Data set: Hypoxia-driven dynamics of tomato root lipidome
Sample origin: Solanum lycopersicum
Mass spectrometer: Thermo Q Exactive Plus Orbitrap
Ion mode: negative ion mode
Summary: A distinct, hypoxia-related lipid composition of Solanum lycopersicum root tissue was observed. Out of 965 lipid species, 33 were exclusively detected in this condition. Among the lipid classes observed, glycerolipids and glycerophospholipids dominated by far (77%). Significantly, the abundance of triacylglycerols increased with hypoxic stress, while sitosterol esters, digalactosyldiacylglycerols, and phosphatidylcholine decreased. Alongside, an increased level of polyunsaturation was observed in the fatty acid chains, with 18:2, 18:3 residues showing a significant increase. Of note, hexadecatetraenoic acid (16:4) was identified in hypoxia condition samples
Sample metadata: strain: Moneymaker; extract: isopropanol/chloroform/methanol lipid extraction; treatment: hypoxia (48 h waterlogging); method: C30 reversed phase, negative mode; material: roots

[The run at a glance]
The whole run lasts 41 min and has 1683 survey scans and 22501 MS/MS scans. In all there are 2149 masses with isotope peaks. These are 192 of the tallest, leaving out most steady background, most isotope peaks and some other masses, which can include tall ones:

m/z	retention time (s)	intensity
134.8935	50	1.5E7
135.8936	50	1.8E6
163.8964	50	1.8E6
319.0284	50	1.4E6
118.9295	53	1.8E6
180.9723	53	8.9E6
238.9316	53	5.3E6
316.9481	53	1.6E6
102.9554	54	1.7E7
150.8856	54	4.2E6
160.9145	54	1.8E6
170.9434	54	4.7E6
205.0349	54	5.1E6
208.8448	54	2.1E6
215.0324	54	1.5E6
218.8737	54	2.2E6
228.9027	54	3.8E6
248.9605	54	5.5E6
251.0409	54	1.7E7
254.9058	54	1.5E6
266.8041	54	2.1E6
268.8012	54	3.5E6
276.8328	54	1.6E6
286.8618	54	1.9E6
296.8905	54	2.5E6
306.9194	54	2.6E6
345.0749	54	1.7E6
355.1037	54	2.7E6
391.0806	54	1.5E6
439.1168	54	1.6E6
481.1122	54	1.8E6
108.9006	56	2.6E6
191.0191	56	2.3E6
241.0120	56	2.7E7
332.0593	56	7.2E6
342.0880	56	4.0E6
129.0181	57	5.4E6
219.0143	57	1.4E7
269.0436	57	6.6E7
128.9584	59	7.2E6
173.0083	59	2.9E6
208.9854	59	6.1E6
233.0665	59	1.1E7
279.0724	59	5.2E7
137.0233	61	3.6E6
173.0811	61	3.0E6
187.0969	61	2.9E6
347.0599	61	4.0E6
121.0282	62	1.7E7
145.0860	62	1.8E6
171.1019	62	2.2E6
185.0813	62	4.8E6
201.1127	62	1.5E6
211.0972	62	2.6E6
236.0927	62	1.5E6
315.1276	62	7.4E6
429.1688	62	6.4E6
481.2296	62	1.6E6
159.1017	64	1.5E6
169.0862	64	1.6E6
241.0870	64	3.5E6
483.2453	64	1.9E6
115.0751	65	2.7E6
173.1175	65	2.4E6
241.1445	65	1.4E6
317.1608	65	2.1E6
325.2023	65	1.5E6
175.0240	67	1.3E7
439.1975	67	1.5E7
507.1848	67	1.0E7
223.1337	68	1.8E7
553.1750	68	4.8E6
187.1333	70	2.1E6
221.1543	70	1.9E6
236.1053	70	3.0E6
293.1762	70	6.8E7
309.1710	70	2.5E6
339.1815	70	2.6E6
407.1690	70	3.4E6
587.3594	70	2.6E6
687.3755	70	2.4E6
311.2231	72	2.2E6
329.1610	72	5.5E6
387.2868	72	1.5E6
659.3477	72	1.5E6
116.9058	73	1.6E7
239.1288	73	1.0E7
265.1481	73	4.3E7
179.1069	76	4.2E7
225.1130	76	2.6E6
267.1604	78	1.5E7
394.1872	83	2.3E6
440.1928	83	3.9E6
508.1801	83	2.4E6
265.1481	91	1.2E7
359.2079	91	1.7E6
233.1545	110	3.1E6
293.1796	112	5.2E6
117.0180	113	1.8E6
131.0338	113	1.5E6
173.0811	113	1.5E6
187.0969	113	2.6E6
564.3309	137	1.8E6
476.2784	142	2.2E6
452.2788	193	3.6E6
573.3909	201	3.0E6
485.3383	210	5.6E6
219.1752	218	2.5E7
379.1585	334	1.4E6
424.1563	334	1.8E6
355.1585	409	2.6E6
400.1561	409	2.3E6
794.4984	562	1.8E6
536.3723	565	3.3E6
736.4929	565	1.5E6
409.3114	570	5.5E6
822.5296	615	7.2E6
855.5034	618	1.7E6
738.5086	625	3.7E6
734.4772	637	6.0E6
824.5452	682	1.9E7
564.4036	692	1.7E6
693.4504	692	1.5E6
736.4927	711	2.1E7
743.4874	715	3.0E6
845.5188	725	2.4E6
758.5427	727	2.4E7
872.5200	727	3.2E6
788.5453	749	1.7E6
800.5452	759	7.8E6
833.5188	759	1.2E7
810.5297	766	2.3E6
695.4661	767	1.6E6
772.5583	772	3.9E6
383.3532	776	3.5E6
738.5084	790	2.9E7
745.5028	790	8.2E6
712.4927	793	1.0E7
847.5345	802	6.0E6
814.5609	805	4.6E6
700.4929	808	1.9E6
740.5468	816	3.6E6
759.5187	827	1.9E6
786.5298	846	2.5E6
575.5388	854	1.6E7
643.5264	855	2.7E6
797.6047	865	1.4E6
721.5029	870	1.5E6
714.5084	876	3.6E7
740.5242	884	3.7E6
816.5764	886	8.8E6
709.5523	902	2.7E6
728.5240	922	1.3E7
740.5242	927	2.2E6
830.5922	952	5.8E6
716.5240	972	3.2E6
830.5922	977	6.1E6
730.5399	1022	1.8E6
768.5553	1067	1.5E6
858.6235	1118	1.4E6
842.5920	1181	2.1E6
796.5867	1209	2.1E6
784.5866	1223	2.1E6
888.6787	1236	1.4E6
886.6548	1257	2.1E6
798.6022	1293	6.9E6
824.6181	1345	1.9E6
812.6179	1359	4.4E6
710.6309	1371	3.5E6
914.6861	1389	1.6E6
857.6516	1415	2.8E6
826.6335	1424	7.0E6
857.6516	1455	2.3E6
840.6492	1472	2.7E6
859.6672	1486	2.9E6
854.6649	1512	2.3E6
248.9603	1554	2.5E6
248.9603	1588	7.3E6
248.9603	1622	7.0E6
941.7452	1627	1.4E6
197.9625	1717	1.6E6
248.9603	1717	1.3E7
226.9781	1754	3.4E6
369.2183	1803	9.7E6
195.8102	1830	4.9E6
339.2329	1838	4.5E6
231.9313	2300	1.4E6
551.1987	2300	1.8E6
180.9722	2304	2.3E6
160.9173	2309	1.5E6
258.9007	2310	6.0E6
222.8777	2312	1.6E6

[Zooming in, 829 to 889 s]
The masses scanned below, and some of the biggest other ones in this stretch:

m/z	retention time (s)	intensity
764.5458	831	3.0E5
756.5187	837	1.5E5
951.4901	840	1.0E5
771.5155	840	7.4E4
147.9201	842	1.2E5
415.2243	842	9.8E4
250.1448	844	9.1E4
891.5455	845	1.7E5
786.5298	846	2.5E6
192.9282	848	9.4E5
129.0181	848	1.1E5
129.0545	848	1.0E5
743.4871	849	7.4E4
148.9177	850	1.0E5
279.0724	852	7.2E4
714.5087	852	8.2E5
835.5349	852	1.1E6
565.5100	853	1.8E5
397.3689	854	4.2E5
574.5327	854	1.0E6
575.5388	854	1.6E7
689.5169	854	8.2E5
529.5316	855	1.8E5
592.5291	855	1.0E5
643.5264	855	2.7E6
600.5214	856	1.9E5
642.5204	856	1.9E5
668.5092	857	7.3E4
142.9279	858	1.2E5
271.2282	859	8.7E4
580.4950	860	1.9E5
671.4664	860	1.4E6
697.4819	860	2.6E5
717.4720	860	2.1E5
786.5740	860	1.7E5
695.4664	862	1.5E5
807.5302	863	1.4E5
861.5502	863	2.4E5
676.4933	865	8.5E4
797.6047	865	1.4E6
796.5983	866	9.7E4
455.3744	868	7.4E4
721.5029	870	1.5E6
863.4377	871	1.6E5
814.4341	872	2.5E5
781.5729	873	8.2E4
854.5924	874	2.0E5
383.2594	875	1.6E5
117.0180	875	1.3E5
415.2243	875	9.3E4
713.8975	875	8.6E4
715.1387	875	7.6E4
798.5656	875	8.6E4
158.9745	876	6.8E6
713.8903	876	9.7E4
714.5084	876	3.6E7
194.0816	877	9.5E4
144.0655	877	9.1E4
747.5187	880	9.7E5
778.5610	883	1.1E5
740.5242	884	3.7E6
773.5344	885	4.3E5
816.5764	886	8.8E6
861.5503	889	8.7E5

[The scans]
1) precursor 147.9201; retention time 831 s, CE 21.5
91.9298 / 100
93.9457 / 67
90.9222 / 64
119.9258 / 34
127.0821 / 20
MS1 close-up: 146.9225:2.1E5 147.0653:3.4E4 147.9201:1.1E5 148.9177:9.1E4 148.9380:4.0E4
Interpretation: Reads as inorganic or metal-containing ion.

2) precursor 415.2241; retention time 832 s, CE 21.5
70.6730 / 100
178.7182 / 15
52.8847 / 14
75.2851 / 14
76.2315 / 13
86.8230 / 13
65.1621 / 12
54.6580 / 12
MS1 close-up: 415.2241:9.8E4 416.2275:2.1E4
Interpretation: Ion formula probably C23H31N2O5-. This scan alone may not settle the call. Some main peaks are unassigned, so the spectrum may be mixed.

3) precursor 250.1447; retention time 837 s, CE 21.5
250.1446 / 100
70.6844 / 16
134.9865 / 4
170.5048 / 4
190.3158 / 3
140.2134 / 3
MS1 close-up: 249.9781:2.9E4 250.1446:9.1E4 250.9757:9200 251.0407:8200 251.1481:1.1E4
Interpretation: Reads as inorganic or metal-containing ion. This scan alone may not settle the call.

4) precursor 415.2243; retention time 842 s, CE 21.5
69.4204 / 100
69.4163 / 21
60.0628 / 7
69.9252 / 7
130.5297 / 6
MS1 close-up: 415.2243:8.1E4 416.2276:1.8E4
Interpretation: Ion formula probably C23H31N2O5-. Another ion of the same compound would help confirm this. Some main peaks are unassigned, so the spectrum may be mixed.

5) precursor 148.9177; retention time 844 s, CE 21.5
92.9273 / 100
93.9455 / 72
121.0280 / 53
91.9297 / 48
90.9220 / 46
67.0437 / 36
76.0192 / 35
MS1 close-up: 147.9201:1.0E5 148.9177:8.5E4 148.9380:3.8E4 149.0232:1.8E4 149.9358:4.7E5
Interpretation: Reads as inorganic or metal-containing ion.

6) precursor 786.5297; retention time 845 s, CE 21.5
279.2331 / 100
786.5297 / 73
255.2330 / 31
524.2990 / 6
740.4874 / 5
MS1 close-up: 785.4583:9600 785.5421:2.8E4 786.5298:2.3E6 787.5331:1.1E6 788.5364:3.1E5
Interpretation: Ion C42H77NO10P-, likely [M-H]- of C42H78NO10P; structure open.
Peaks:
m/z 255.2330 C16H31O2-
m/z 279.2331 C18H31O2-
m/z 524.2990 C24H47NO9P-
m/z 740.4874 C40H71NO9P- (C2H6O lost)
m/z 786.5297 precursor
Candidates for C42H78NO10P [M-H]-, with the chance of each:
CCCCCC=CCC=CCCCCCCCC(=O)OC(COC(=O)CCCCCCCCCCCCCCC)COP(=O)(O)OCCNC(C)C(=O)O (7%)
CCCCCC=CCC=CCCCCCCCC(=O)OC(COC(=O)CCCCCCCCCCCCCCC)COP(=O)(O)OCCNC(=O)OCC (in silico) (4%)
not listed (89%)

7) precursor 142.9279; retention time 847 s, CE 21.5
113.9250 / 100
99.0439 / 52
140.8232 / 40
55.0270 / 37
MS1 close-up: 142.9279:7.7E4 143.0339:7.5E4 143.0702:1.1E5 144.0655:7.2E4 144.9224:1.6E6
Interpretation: Reads as inorganic or metal-containing ion. This scan alone may not settle the call. The spectrum may be mixed.

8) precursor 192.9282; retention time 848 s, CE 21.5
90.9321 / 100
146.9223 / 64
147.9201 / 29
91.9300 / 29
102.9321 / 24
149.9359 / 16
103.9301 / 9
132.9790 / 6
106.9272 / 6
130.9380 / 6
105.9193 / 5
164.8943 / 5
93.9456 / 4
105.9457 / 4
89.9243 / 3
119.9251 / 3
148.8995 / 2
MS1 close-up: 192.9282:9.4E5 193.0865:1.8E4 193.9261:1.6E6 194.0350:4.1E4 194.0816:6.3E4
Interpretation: Reads as inorganic or metal-containing ion.

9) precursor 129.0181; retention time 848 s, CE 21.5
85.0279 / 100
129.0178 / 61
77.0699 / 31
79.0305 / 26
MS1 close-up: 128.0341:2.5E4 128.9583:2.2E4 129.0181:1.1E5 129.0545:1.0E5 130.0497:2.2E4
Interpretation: Reads as inorganic or metal-containing ion. This scan alone may not settle the call. The spectrum may be mixed.

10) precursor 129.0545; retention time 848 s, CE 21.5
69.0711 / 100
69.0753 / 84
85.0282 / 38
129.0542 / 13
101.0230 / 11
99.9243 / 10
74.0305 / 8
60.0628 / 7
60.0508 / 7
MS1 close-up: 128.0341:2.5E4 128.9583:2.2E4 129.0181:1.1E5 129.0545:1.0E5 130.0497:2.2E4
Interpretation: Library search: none. No formula scored well. The spectrum may be mixed.

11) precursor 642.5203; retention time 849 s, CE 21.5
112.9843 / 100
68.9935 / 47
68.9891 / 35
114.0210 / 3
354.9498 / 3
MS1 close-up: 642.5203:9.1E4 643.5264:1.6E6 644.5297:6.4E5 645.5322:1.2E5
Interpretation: Reads as inorganic or metal-containing ion. This scan alone may not settle the call.

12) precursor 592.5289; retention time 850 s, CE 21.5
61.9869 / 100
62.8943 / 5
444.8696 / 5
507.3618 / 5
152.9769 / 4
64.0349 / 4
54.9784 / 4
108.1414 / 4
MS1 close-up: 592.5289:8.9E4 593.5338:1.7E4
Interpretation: Reads as inorganic or metal-containing ion.

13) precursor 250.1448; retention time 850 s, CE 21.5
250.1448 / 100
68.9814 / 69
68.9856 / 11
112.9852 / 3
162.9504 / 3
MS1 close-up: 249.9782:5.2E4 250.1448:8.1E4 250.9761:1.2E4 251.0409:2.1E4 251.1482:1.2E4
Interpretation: Reads as inorganic or metal-containing ion. This scan alone may not settle the call.

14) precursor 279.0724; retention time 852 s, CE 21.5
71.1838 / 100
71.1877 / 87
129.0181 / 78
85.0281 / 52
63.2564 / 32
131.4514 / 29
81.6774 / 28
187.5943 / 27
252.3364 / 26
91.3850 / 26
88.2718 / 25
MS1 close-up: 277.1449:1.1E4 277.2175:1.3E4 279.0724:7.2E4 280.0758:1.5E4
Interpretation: Ion formula probably C10H15O9-. This scan alone may not settle the call.

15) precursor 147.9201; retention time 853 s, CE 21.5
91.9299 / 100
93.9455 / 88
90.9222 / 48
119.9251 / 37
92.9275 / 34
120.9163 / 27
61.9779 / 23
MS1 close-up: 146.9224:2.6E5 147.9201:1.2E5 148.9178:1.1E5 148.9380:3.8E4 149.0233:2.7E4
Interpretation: Reads as inorganic or metal-containing ion.

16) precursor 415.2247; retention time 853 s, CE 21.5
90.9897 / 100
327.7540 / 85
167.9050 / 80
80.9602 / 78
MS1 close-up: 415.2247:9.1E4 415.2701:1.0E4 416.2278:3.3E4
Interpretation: Ion formula probably C23H31N2O5-. Another ion of the same compound would help confirm this. Some main peaks are unassigned, so the spectrum may be mixed.

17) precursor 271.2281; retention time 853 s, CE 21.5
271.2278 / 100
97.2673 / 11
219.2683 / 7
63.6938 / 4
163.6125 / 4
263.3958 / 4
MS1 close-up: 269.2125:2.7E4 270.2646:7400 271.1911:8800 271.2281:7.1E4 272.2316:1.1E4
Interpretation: Ion formula probably C16H31O3-. This scan alone may not settle the call.

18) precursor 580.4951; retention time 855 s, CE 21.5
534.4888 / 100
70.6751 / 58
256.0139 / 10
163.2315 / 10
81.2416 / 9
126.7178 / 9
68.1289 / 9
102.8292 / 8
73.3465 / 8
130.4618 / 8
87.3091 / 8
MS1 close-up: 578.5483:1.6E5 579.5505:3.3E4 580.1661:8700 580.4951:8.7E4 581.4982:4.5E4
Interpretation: Composition C35H66NO5-; not identified further. This scan alone may not settle the call.
Peaks:
m/z 534.4888 C34H64NO3- (CH2O2 lost)

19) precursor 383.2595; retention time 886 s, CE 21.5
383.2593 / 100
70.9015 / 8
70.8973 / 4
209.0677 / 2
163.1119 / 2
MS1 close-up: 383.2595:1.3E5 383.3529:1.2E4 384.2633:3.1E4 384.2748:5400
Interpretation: Ion formula probably C25H35O3-. This scan alone may not settle the call.

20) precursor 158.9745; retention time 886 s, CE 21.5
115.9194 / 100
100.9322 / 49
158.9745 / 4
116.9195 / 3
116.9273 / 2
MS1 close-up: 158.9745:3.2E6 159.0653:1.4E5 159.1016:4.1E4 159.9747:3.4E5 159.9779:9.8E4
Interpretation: Reads as inorganic or metal-containing ion.

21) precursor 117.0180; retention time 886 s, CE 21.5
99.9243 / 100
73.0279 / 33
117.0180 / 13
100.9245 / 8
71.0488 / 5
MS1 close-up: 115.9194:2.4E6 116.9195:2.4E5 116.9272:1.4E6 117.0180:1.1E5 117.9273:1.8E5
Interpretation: Reads as inorganic or metal-containing ion. The spectrum may be mixed.

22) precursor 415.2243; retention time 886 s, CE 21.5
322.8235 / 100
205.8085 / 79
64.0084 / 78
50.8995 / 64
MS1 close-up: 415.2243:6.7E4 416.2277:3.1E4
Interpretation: Ion formula probably C23H31N2O5-. Another ion of the same compound would help confirm this. Some main peaks are unassigned, so the spectrum may be mixed.

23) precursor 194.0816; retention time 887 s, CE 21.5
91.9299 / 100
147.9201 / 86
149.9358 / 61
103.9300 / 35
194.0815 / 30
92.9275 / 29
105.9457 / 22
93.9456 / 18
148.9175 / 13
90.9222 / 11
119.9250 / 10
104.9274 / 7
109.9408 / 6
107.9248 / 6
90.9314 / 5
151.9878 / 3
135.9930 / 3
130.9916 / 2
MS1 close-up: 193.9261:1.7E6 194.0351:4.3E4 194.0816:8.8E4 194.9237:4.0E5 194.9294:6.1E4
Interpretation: Reads as inorganic or metal-containing ion. The spectrum may be mixed.

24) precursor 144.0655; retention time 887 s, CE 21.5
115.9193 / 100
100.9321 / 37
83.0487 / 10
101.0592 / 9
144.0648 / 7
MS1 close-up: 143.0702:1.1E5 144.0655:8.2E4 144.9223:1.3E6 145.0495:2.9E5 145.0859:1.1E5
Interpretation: Reads as inorganic or metal-containing ion.

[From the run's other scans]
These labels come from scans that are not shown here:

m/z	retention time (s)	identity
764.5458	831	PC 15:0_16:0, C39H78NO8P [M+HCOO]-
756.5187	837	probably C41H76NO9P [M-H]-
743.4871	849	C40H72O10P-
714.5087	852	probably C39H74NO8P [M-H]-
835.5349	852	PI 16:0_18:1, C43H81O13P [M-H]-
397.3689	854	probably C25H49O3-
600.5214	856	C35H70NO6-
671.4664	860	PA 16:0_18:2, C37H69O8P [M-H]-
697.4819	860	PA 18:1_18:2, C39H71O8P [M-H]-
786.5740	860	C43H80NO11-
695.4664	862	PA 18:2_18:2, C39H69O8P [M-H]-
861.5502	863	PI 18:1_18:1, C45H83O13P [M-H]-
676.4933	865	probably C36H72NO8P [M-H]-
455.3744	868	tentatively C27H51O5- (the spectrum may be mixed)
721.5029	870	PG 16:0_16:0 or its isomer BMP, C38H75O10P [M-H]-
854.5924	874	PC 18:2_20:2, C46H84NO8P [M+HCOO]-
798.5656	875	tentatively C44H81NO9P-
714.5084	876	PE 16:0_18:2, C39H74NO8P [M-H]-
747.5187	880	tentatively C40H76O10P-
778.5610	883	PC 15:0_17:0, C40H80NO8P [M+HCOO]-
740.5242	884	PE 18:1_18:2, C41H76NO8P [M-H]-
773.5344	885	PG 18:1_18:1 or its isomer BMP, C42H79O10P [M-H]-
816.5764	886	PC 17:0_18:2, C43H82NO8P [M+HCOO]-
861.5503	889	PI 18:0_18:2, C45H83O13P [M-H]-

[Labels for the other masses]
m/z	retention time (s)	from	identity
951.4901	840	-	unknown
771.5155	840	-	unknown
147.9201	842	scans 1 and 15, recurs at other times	probably an inorganic or metal-containing ion (perhaps background, or a peak's tail)
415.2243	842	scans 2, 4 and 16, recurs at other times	tentatively C23H31N2O5- (the spectrum may be mixed) (perhaps background, or a peak's tail)
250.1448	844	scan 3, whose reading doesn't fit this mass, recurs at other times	unknown (perhaps background, or a peak's tail)
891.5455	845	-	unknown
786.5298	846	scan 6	probably C42H78NO10P [M-H]-
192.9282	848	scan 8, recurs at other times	probably an inorganic or metal-containing ion (perhaps background, or a peak's tail)
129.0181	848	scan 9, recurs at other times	probably an inorganic or metal-containing ion (perhaps background, or a peak's tail)
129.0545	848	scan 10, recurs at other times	unknown (perhaps background, or a peak's tail)
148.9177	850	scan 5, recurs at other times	probably an inorganic or metal-containing ion (perhaps background, or a peak's tail)
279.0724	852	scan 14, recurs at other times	tentatively C10H15O9- (perhaps background, or a peak's tail)
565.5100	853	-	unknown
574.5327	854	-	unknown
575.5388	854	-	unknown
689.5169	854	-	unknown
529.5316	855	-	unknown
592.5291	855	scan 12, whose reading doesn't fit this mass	unknown
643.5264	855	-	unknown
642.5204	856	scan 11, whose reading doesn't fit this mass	unknown
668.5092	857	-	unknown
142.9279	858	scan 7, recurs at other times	probably an inorganic or metal-containing ion (perhaps background, or a peak's tail)
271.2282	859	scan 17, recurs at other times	tentatively C16H31O3- (perhaps background, or a peak's tail)
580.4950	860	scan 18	probably C35H66NO5-
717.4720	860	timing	probably [M+HCOO]- of the molecule that gives 671.4664 (PA 16:0_18:2)
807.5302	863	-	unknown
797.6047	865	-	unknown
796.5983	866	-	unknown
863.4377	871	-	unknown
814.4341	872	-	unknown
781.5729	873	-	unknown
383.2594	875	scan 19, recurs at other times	tentatively C25H35O3- (perhaps background, or a peak's tail)
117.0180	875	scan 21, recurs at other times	probably an inorganic or metal-containing ion (perhaps background, or a peak's tail)
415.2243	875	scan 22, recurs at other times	tentatively C23H31N2O5- (the spectrum may be mixed) (perhaps background, or a peak's tail)
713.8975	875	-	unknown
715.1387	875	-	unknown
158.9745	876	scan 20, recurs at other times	probably an inorganic or metal-containing ion (perhaps background, or a peak's tail)
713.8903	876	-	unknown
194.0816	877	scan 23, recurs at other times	probably an inorganic or metal-containing ion (perhaps background, or a peak's tail)
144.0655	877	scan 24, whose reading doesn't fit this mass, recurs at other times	unknown (perhaps background, or a peak's tail)

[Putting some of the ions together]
- At 860 s, 2 masses probably come from one molecule, PA 16:0_18:2 (C37H69O8P): 671.4664 [M-H]- and 717.4720 [M+HCOO]-.